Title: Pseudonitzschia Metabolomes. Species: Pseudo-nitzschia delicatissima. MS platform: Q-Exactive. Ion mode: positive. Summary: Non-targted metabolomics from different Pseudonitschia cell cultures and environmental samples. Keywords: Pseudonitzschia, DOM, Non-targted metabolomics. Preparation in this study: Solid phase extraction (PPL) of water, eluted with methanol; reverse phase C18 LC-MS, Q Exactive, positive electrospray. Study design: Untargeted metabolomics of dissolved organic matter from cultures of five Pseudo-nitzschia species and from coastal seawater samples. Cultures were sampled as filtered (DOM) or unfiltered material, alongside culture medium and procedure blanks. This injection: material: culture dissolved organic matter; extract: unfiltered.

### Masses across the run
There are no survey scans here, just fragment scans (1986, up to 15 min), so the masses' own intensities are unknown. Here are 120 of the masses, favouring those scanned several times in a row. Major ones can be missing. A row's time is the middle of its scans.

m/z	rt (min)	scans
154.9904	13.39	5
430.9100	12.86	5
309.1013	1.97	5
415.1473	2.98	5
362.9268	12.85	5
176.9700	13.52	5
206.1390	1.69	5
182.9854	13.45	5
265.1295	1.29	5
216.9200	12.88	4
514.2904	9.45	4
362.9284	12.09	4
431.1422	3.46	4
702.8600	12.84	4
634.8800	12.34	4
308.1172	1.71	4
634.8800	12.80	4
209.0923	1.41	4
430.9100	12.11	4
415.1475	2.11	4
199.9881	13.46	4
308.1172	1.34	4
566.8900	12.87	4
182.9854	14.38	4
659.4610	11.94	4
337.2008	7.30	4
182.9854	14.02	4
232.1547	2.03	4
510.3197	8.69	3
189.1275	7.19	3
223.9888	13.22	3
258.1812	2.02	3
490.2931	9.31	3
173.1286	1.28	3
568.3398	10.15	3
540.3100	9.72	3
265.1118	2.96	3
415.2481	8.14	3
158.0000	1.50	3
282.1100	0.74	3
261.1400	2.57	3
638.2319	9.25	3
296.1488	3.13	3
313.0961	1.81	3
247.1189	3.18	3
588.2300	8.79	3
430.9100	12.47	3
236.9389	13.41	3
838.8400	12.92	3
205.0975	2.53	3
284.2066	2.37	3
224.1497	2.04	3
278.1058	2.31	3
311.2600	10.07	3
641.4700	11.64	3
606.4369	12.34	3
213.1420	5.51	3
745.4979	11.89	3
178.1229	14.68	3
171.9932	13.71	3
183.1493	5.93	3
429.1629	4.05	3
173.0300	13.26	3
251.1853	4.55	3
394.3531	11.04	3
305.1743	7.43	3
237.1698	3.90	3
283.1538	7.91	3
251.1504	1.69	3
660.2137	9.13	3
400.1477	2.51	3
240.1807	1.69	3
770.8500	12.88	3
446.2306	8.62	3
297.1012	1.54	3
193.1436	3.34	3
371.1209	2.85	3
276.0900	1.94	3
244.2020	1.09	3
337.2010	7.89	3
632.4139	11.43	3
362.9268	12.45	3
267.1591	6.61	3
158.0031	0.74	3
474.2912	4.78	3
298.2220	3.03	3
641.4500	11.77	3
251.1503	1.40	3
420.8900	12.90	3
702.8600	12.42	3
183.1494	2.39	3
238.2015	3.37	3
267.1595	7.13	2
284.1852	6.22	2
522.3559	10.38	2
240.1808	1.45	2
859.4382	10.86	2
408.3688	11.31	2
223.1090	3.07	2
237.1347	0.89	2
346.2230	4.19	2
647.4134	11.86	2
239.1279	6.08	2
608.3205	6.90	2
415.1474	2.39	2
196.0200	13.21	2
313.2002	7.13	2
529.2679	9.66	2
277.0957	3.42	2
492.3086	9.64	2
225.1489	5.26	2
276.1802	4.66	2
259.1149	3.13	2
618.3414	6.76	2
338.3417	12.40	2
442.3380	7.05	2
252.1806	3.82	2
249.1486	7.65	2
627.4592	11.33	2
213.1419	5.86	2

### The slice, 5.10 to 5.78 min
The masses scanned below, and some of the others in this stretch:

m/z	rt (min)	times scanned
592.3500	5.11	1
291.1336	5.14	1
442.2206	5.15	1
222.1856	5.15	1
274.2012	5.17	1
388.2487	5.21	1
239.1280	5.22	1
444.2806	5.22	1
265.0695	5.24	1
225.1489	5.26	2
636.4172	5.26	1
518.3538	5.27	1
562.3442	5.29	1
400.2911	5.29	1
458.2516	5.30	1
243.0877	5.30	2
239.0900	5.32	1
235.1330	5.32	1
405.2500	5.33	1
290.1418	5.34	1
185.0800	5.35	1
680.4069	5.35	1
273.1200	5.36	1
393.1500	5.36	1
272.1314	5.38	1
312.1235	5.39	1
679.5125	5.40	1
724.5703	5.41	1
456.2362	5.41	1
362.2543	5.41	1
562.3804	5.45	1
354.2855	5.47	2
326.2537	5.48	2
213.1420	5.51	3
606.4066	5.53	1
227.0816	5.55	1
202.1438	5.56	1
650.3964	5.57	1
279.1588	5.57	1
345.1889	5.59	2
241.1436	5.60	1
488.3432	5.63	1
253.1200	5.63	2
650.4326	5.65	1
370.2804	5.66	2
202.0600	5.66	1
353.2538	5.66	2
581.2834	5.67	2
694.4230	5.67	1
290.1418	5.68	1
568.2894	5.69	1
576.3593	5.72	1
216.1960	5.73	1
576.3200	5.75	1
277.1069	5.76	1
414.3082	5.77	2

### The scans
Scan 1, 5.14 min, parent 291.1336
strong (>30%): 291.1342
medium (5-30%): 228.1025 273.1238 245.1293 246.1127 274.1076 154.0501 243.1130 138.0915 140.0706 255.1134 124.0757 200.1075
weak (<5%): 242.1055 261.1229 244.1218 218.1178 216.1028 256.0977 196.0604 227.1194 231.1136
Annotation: C15H19N2O4+; most likely C15H18N2O4 as [M+H]+. No structure assigned.
Peaks: 291.1342 precursor | 274.1076 C15H16NO4+ (loss of NH3) | 273.1238 C15H17N2O3+ (loss of H2O) | 261.1229 C14H17N2O3+ (loss of CH2O) | 256.0977 C15H14NO3+ (loss of H2O + NH3) | 255.1134 C15H15N2O2+ (loss of 2 H2O) | 246.1127 C14H16NO3+ (loss of CH3NO) | 245.1293 C14H17N2O2+ (loss of CH2O2) | 244.1218 C14H16N2O2+• | 243.1130 C14H15N2O2+ (loss of CH4O2) | 242.1055 C14H14N2O2+• | 231.1136 C13H15N2O2+ (loss of C2H4O2) | 228.1025 C14H14NO2+ (loss of CH5NO2) | 218.1178 C13H16NO2+ (loss of C2H3NO2) | 216.1028 C13H14NO2+ (loss of C2H5NO2) | 200.1075 C13H14NO+ (loss of C2H5NO3) | 196.0604 C9H10NO4+ (loss of C6H9N) | 154.0501 C7H8NO3+ | 140.0706 C7H10NO2+ | 138.0915 C8H12NO+ | 124.0757 C7H10NO+

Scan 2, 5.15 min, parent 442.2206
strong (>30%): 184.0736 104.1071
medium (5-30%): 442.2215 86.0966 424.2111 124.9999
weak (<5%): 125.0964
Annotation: C18H37NO9P+; most likely C18H36NO9P as [M+H]+. No structure assigned. Likely class: Glycerophospholipids.
Peaks: 442.2215 precursor | 424.2111 C18H35NO8P+ (loss of H2O) | 184.0736 C5H15NO4P+ | 124.9999 C2H6O4P+ | 104.1071 C5H14NO+ | 86.0966 C5H12N+

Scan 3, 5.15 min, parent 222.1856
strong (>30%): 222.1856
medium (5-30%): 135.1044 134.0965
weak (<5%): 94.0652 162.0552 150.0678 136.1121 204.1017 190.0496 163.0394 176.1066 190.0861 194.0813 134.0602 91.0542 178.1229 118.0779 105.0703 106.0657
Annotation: C14H24NO+; most likely C14H23NO as [M+H]+. No structure assigned.
Peaks: 222.1856 precursor | 136.1121 C9H14N+ (loss of C5H10O) | 135.1044 C9H13N+• | 134.0965 C9H12N+ (loss of C5H12O) | 94.0652 C6H8N+

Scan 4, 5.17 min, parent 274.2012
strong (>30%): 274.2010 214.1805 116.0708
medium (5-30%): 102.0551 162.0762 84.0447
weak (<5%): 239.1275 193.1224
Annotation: Ion formula C14H28NO4+; adduct and structure open. Likely class: Carboxylic acids and derivatives.
Peaks: 274.2010 precursor | 214.1805 C12H24NO2+ (loss of C2H4O2) | 162.0762 C6H12NO4+ | 116.0708 C5H10NO2+ | 102.0551 C4H8NO2+ | 84.0447 C4H6NO+

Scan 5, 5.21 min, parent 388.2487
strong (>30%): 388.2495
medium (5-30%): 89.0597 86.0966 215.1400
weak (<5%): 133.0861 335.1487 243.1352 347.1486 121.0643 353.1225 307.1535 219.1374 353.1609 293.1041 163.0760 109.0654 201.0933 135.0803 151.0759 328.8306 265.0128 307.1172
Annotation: Ion formula C23H34NO4+; adduct and structure open.
Peaks: 388.2495 precursor | 219.1374 C14H19O2+ | 163.0760 C10H11O2+ | 151.0759 C9H11O2+ | 135.0803 C9H11O+ | 121.0643 C8H9O+ | 109.0654 C7H9O+ | 86.0966 C5H12N+

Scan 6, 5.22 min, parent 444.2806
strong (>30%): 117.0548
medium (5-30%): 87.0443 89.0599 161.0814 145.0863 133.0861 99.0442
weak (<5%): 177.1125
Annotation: C19H42NO10+; most likely C19H38O10 as [M+NH4]+. No structure assigned. Likely class: Carboxylic acids and derivatives.
Peaks: 161.0814 C7H13O4+ | 145.0863 C7H13O3+ | 133.0861 C6H13O3+ | 117.0548 C5H9O3+ | 99.0442 C5H7O2+ | 89.0599 C4H9O2+ | 87.0443 C4H7O2+

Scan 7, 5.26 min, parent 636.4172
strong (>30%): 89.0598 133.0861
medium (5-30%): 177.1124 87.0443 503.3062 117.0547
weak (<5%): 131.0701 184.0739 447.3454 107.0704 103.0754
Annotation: C28H62NO14+; most likely C28H58O14 as [M+NH4]+. No structure assigned. Likely class: Organooxygen compounds.
Structure candidates for C28H58O14 [M+NH4]+, most likely first: CCOCCOCCOCCOCCOCCOCCOCCOCCOCCOCCOCCOCCOCCO: 0.19 | OCCOCCOCCOCCOCCOCCOCCCCOCCOCCOCCOCCOCCOCCO (in silico): 0.13 | something else: 0.68
Peaks: 503.3062 C22H47O12+ | 177.1124 C8H17O4+ | 133.0861 C6H13O3+ | 131.0701 C6H11O3+ | 117.0547 C5H9O3+ | 89.0598 C4H9O2+ | 87.0443 C4H7O2+

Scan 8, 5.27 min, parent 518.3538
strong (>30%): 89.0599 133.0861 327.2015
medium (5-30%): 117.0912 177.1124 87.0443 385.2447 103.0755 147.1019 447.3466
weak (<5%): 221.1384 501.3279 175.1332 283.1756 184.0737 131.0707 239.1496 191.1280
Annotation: C23H52NO11+; most likely C23H48O11 as [M+NH4]+. No structure assigned. Likely class: Organooxygen compounds.
Structure candidates for C23H48O11 [M+NH4]+, most likely first: CC(CO)OCC(C)OCC(C)OCCOCCOCCOCCOCCOCCOCCO (in silico): 0.16 | something else: 0.84
Peaks: 501.3279 C23H49O11+ (loss of NH3) | 385.2447 C17H37O9+ | 327.2015 C14H31O8+ | 221.1384 C10H21O5+ | 177.1124 C8H17O4+ | 175.1332 C9H19O3+ | 147.1019 C7H15O3+ | 133.0861 C6H13O3+ | 117.0912 C6H13O2+ | 103.0755 C5H11O2+ | 89.0599 C4H9O2+ | 87.0443 C4H7O2+

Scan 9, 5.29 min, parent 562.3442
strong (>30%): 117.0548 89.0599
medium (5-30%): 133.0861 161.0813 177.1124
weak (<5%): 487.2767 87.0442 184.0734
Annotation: C24H52NO13+; most likely C24H48O13 as [M+NH4]+. No structure assigned.
Structure candidates for C24H48O13 [M+NH4]+, most likely first: COCCOCCOCCOCCOCCOCCOCCOCCOCCOCCOCC(=O)OC: 0.31 | COC(=O)CCOCCOCCOCCOCCOCCOCCOCCOCCOCCOCCO: 0.24 | COCCOCCOCCOCCOCCOCCOCCOCCOCCOCCOCCC(=O)O: 0.03 | something else: 0.42
Peaks: 487.2767 C21H43O12+ (loss of C3H9NO) | 177.1124 C8H17O4+ | 161.0813 C7H13O4+ | 133.0861 C6H13O3+ | 117.0548 C5H9O3+ | 89.0599 C4H9O2+ | 87.0442 C4H7O2+

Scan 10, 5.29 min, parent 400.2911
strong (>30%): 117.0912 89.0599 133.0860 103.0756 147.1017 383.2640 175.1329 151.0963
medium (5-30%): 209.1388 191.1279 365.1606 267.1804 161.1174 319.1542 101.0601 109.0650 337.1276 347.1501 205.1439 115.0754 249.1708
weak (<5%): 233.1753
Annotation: C18H42NO8+; most likely C18H38O8 as [M+NH4]+. No structure assigned. Likely class: Organooxygen compounds.
Structure candidates for C18H38O8 [M+NH4]+, most likely first: CC(CO)OCC(C)OCC(C)OCC(C)OCCOCCOCCO (in silico): 0.06 | OCCCOCCCOCCCOCCCOCCOCCOCCO (in silico): 0.04 | something else: 0.90
Peaks: 383.2640 C18H39O8+ (loss of NH3) | 267.1804 C12H27O6+ | 209.1388 C9H21O5+ | 205.1439 C10H21O4+ | 191.1279 C9H19O4+ | 175.1329 C9H19O3+ | 161.1174 C8H17O3+ | 151.0963 C6H15O4+ | 147.1017 C7H15O3+ | 133.0860 C6H13O3+ | 117.0912 C6H13O2+ | 115.0754 C6H11O2+ | 109.0650 C7H9O+ | 103.0756 C5H11O2+ | 101.0601 C5H9O2+ | 89.0599 C4H9O2+

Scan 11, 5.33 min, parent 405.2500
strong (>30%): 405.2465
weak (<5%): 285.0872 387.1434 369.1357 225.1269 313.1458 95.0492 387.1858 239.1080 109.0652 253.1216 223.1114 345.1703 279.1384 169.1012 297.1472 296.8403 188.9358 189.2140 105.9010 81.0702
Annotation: Fragments with one fitting formula: 169.1012 C13H13+, 109.0652 C7H9O+, 95.0492 C6H7O+, 81.0702 C6H9+.

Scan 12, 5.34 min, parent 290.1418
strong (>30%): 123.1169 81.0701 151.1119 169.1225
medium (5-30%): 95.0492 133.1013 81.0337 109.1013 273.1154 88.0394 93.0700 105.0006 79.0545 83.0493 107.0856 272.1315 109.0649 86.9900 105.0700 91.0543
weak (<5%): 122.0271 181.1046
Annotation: C13H24NO4S+; most likely C13H23NO4S as [M+H]+. No structure assigned. Likely class: Carboxylic acids and derivatives.
Peaks: 273.1154 C13H21O4S+ (loss of NH3) | 272.1315 C13H22NO3S+ (loss of H2O) | 169.1225 C10H17O2+ | 151.1119 C10H15O+ | 133.1013 C10H13+ | 123.1169 C9H15+ | 122.0271 C3H8NO2S+ | 109.1013 C8H13+ | 109.0649 C7H9O+ | 107.0856 C8H11+ | 105.0700 C8H9+ | 105.0006 C3H5O2S+ | 95.0492 C6H7O+ | 93.0700 C7H9+ | 91.0543 C7H7+ | 88.0394 C3H6NO2+ | 86.9900 C3H3OS+ | 83.0493 C5H7O+ | 81.0701 C6H9+ | 81.0337 C5H5O+ | 79.0545 C6H7+

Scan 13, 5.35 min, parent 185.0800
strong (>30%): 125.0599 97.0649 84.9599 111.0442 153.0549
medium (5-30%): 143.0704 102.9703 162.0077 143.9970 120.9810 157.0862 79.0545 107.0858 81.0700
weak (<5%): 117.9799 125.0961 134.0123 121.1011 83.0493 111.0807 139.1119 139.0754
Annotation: Ion formula C9H13O4+; adduct and structure open.
Peaks: 157.0862 C8H13O3+ (loss of CO) | 153.0549 C8H9O3+ (loss of CH4O) | 143.0704 C7H11O3+ (loss of C2H2O) | 125.0599 C7H9O2+ (loss of C2H4O2) | 111.0442 C6H7O2+ (loss of C3H6O2) | 107.0858 C8H11+ (loss of CH2O4) | 97.0649 C6H9O+ (loss of C3H4O3) | 83.0493 C5H7O+ | 81.0700 C6H9+ | 79.0545 C6H7+

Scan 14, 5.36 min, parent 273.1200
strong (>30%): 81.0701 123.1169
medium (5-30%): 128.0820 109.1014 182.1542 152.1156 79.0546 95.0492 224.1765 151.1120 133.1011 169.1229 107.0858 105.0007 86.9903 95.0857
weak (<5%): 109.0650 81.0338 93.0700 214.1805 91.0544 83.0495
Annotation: Fragments with one fitting formula: 169.1229 C10H17O2+, 151.1120 C10H15O+, 133.1011 C10H13+, 128.0820 C5H10N3O+, 123.1169 C9H15+, 109.1014 C8H13+, 107.0858 C8H11+, 95.0857 C7H11+, 95.0492 C6H7O+, 81.0701 C6H9+, 79.0546 C6H7+. Ranked ion formulas (unconfirmed): C10H17N4O5+ 0.14.

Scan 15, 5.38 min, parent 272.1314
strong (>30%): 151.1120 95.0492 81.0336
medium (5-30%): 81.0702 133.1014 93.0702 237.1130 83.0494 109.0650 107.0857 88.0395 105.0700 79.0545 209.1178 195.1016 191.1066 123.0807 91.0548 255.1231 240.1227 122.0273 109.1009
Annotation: Appears at about the same time as scan 12, and the two masses fit one molecule, C13H23NO4S, as [M+H]+ there and [M+H-H2O]+ here. The ion is then C13H22NO3S+.
Peaks: 209.1178 C12H17O3+ (loss of CH5NS) | 195.1016 C11H15O3+ (loss of C2H7NS) | 191.1066 C12H15O2+ | 151.1120 C10H15O+ | 133.1014 C10H13+ | 123.0807 C8H11O+ | 122.0273 C3H8NO2S+ | 109.1009 C8H13+ | 109.0650 C7H9O+ | 107.0857 C8H11+ | 105.0700 C8H9+ | 95.0492 C6H7O+ | 93.0702 C7H9+ | 91.0548 C7H7+ | 88.0395 C3H6NO2+ | 83.0494 C5H7O+ | 81.0702 C6H9+ | 81.0336 C5H5O+ | 79.0545 C6H7+

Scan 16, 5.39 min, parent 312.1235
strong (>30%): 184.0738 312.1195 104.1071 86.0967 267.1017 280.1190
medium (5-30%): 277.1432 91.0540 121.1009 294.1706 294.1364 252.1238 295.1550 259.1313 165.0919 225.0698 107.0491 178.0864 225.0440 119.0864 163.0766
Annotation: Comes out with scan 12, and together they fit one molecule, C13H23NO4S, as [M+H]+ there and [M+Na]+ here. From this scan alone: Losses from the precursor: CH3NO to 267.1017. Ranked ion formulas (unconfirmed): C18H18NO4+ 0.83. Assuming C18H18NO4+: fragment formulas: 267.1017 C17H15O3+, 178.0864 C10H12NO2+, 165.0919 C10H13O2+, 121.1009 C9H13+, 119.0864 C9H11+, 107.0491 C7H7O+, 91.0540 C7H7+.

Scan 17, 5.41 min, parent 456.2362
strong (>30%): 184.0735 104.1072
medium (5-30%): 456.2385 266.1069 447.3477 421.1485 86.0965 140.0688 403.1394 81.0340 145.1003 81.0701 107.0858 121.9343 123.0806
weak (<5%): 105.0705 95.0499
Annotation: Tentatively the lipid LPC 11:1;O2 (C19H38NO9P, [M+H]+).
Peaks: 456.2385 precursor | 184.0735 C5H15NO4P+ | 123.0806 C8H11O+ | 107.0858 C8H11+ | 105.0705 C8H9+ | 104.1072 C5H14NO+ | 95.0499 C6H7O+ | 86.0965 C5H12N+ | 81.0701 C6H9+ | 81.0340 C5H5O+

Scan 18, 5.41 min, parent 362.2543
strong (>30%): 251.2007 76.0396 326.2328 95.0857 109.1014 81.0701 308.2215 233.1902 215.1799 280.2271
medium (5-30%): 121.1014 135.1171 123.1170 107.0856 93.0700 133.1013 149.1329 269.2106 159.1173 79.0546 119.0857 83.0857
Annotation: C18H36NO6+; most likely C18H35NO6 as [M+H]+. No structure assigned. Likely class: Carboxylic acids and derivatives.
Structure candidates for C18H35NO6 [M+H]+, most likely first: O=C(O)CNC(=O)CCCCCCCC(O)C(O)CCCCCCO (in silico): 0.16 | something else: 0.84
Peaks: 326.2328 C18H32NO4+ (loss of 2 H2O) | 308.2215 C18H30NO3+ (loss of 3 H2O) | 280.2271 C17H30NO2+ | 269.2106 C16H29O3+ (loss of C2H7NO3) | 251.2007 C16H27O2+ | 233.1902 C16H25O+ | 215.1799 C16H23+ | 159.1173 C12H15+ | 149.1329 C11H17+ | 135.1171 C10H15+ | 133.1013 C10H13+ | 123.1170 C9H15+ | 121.1014 C9H13+ | 119.0857 C9H11+ | 109.1014 C8H13+ | 107.0856 C8H11+ | 95.0857 C7H11+ | 93.0700 C7H9+ | 83.0857 C6H11+ | 81.0701 C6H9+ | 79.0546 C6H7+ | 76.0396 C2H6NO2+

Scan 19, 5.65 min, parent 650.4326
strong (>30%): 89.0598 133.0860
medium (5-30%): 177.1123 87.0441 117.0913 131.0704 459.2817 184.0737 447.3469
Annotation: C29H64NO14+; most likely C29H60O14 as [M+NH4]+. No structure assigned. Likely class: Organooxygen compounds.
Peaks: 459.2817 C20H43O11+ | 177.1123 C8H17O4+ | 133.0860 C6H13O3+ | 131.0704 C6H11O3+ | 117.0913 C6H13O2+ | 89.0598 C4H9O2+ | 87.0441 C4H7O2+

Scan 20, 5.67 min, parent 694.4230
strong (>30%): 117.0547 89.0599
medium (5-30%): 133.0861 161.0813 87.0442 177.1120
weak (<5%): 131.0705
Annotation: C30H64NO16+; most likely C30H60O16 as [M+NH4]+. No structure assigned.
Structure candidates, most likely first: COCCOCCOCCOCCOCCOCCOCCOCCOCCOCCOCCOCCOCCOCC(=O)OC as [M+NH4]+: 0.16 | COC(=O)CCOCCOCCOCCOCCOCCOCCOCCOCCOCCOCCOCCOCCOCCO as [M+NH4]+ (in silico): 0.09 | NOCCOCCOCCOCCOCCOCCOCCOCCOCCOCCOCCOCCOCCOCCOCCO as [M+H]+: 0.03 | something else: 0.72
Peaks: 177.1120 C8H17O4+ | 161.0813 C7H13O4+ | 133.0861 C6H13O3+ | 131.0705 C6H11O3+ | 117.0547 C5H9O3+ | 89.0599 C4H9O2+ | 87.0442 C4H7O2+

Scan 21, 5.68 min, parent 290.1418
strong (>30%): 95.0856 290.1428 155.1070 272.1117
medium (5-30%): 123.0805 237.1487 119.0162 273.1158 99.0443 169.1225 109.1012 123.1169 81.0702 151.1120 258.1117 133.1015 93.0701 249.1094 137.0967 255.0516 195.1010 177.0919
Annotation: Best ion formula, uncertain: C13H24NO4S+.
Peaks: 290.1428 precursor | 195.1010 C11H15O3+ | 177.0919 C11H13O2+ | 169.1225 C10H17O2+ | 155.1070 C9H15O2+ | 151.1120 C10H15O+ | 137.0967 C9H13O+ | 133.1015 C10H13+ | 123.1169 C9H15+ | 123.0805 C8H11O+ | 119.0162 C4H7O2S+ | 109.1012 C8H13+ | 99.0443 C5H7O2+ | 95.0856 C7H11+ | 93.0701 C7H9+ | 81.0702 C6H9+

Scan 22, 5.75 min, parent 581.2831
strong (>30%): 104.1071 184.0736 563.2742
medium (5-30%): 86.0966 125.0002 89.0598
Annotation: Losses from the precursor: H2O to 563.2742. Ranked ion formulas (unconfirmed): C30H42N2NaO8+ 0.80. Top candidate: [M+Na]+ of C30H42N2O8. Assuming C30H42N2NaO8+: assigned product ions: 563.2742 C30H40N2NaO7+, 104.1071 C5H14NO+, 86.0966 C5H12N+.

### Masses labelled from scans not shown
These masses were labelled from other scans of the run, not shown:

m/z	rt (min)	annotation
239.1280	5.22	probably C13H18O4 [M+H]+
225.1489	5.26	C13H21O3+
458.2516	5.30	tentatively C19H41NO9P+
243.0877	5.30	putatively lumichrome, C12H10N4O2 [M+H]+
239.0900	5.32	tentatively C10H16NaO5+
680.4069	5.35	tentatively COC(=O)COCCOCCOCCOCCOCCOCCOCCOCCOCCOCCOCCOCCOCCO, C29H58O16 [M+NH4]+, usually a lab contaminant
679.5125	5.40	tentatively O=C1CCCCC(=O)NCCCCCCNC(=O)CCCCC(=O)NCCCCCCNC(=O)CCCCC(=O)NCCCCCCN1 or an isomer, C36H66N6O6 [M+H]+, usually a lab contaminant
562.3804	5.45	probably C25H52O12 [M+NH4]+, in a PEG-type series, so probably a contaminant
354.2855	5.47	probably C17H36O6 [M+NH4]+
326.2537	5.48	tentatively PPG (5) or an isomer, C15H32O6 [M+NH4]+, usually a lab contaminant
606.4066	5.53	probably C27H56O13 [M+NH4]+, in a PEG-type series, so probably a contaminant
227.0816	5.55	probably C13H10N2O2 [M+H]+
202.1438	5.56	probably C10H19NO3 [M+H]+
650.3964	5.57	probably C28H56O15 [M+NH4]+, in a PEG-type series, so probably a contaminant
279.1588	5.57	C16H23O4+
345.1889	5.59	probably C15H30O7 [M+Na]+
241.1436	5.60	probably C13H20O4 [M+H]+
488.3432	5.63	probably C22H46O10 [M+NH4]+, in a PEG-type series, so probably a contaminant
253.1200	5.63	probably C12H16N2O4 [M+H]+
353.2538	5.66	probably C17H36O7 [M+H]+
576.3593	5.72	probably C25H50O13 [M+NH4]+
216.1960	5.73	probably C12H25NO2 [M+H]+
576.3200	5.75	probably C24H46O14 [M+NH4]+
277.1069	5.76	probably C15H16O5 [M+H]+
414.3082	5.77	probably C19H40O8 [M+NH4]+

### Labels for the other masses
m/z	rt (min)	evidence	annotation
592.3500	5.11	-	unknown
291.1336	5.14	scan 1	probably C15H18N2O4 [M+H]+
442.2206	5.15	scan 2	probably C18H36NO9P [M+H]+
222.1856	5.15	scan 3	probably C14H23NO [M+H]+
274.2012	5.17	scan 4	C14H28NO4+
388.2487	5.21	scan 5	C23H34NO4+
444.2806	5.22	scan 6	probably C19H38O10 [M+NH4]+
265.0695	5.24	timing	probably [M+Na]+ of the molecule that gives 243.0877 (putatively lumichrome)
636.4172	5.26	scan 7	probably C28H58O14 [M+NH4]+, in a PEG-type series, so probably a contaminant
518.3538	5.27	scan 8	probably C23H48O11 [M+NH4]+, in a PEG-type series, so probably a contaminant
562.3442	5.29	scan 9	probably C24H48O13 [M+NH4]+, in a PEG-type series, so probably a contaminant
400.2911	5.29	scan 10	probably C18H38O8 [M+NH4]+, in a PEG-type series, so probably a contaminant
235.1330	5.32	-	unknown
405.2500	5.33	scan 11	unknown
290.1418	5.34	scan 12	probably C13H23NO4S [M+H]+
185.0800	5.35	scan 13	C9H13O4+
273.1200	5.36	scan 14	unknown
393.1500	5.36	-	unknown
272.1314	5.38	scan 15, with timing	probably [M+H-H2O]+ of the molecule that gives 290.1418 (C13H23NO4S)
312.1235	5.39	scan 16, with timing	probably [M+Na]+ of the molecule that gives 290.1418 (C13H23NO4S)
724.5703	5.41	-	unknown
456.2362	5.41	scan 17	tentatively LPC 11:1;O2, C19H38NO9P [M+H]+
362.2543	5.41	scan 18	probably C18H35NO6 [M+H]+
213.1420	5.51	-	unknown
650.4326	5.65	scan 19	probably C29H60O14 [M+NH4]+, in a PEG-type series, so probably a contaminant
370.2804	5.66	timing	probably [M+NH4]+ of the molecule that gives 353.2538 (C17H36O7)
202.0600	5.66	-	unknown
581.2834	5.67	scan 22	unknown
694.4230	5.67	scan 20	probably C30H60O16 [M+NH4]+, in a PEG-type series, so probably a contaminant
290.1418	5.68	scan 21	tentatively C13H24NO4S+
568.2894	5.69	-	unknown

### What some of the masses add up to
- At 5.30 min, 2 masses probably come from one molecule, putatively lumichrome (C12H10N4O2): 243.0877 [M+H]+ and 265.0695 [M+Na]+.
- At 5.34 min, 3 masses probably come from one molecule, C13H23NO4S: 290.1418 [M+H]+, 312.1235 [M+Na]+ and 272.1314 [M+H-H2O]+.
- At 5.66 min, 2 masses probably come from one molecule, C17H36O7: 353.2538 [M+H]+ and 370.2804 [M+NH4]+.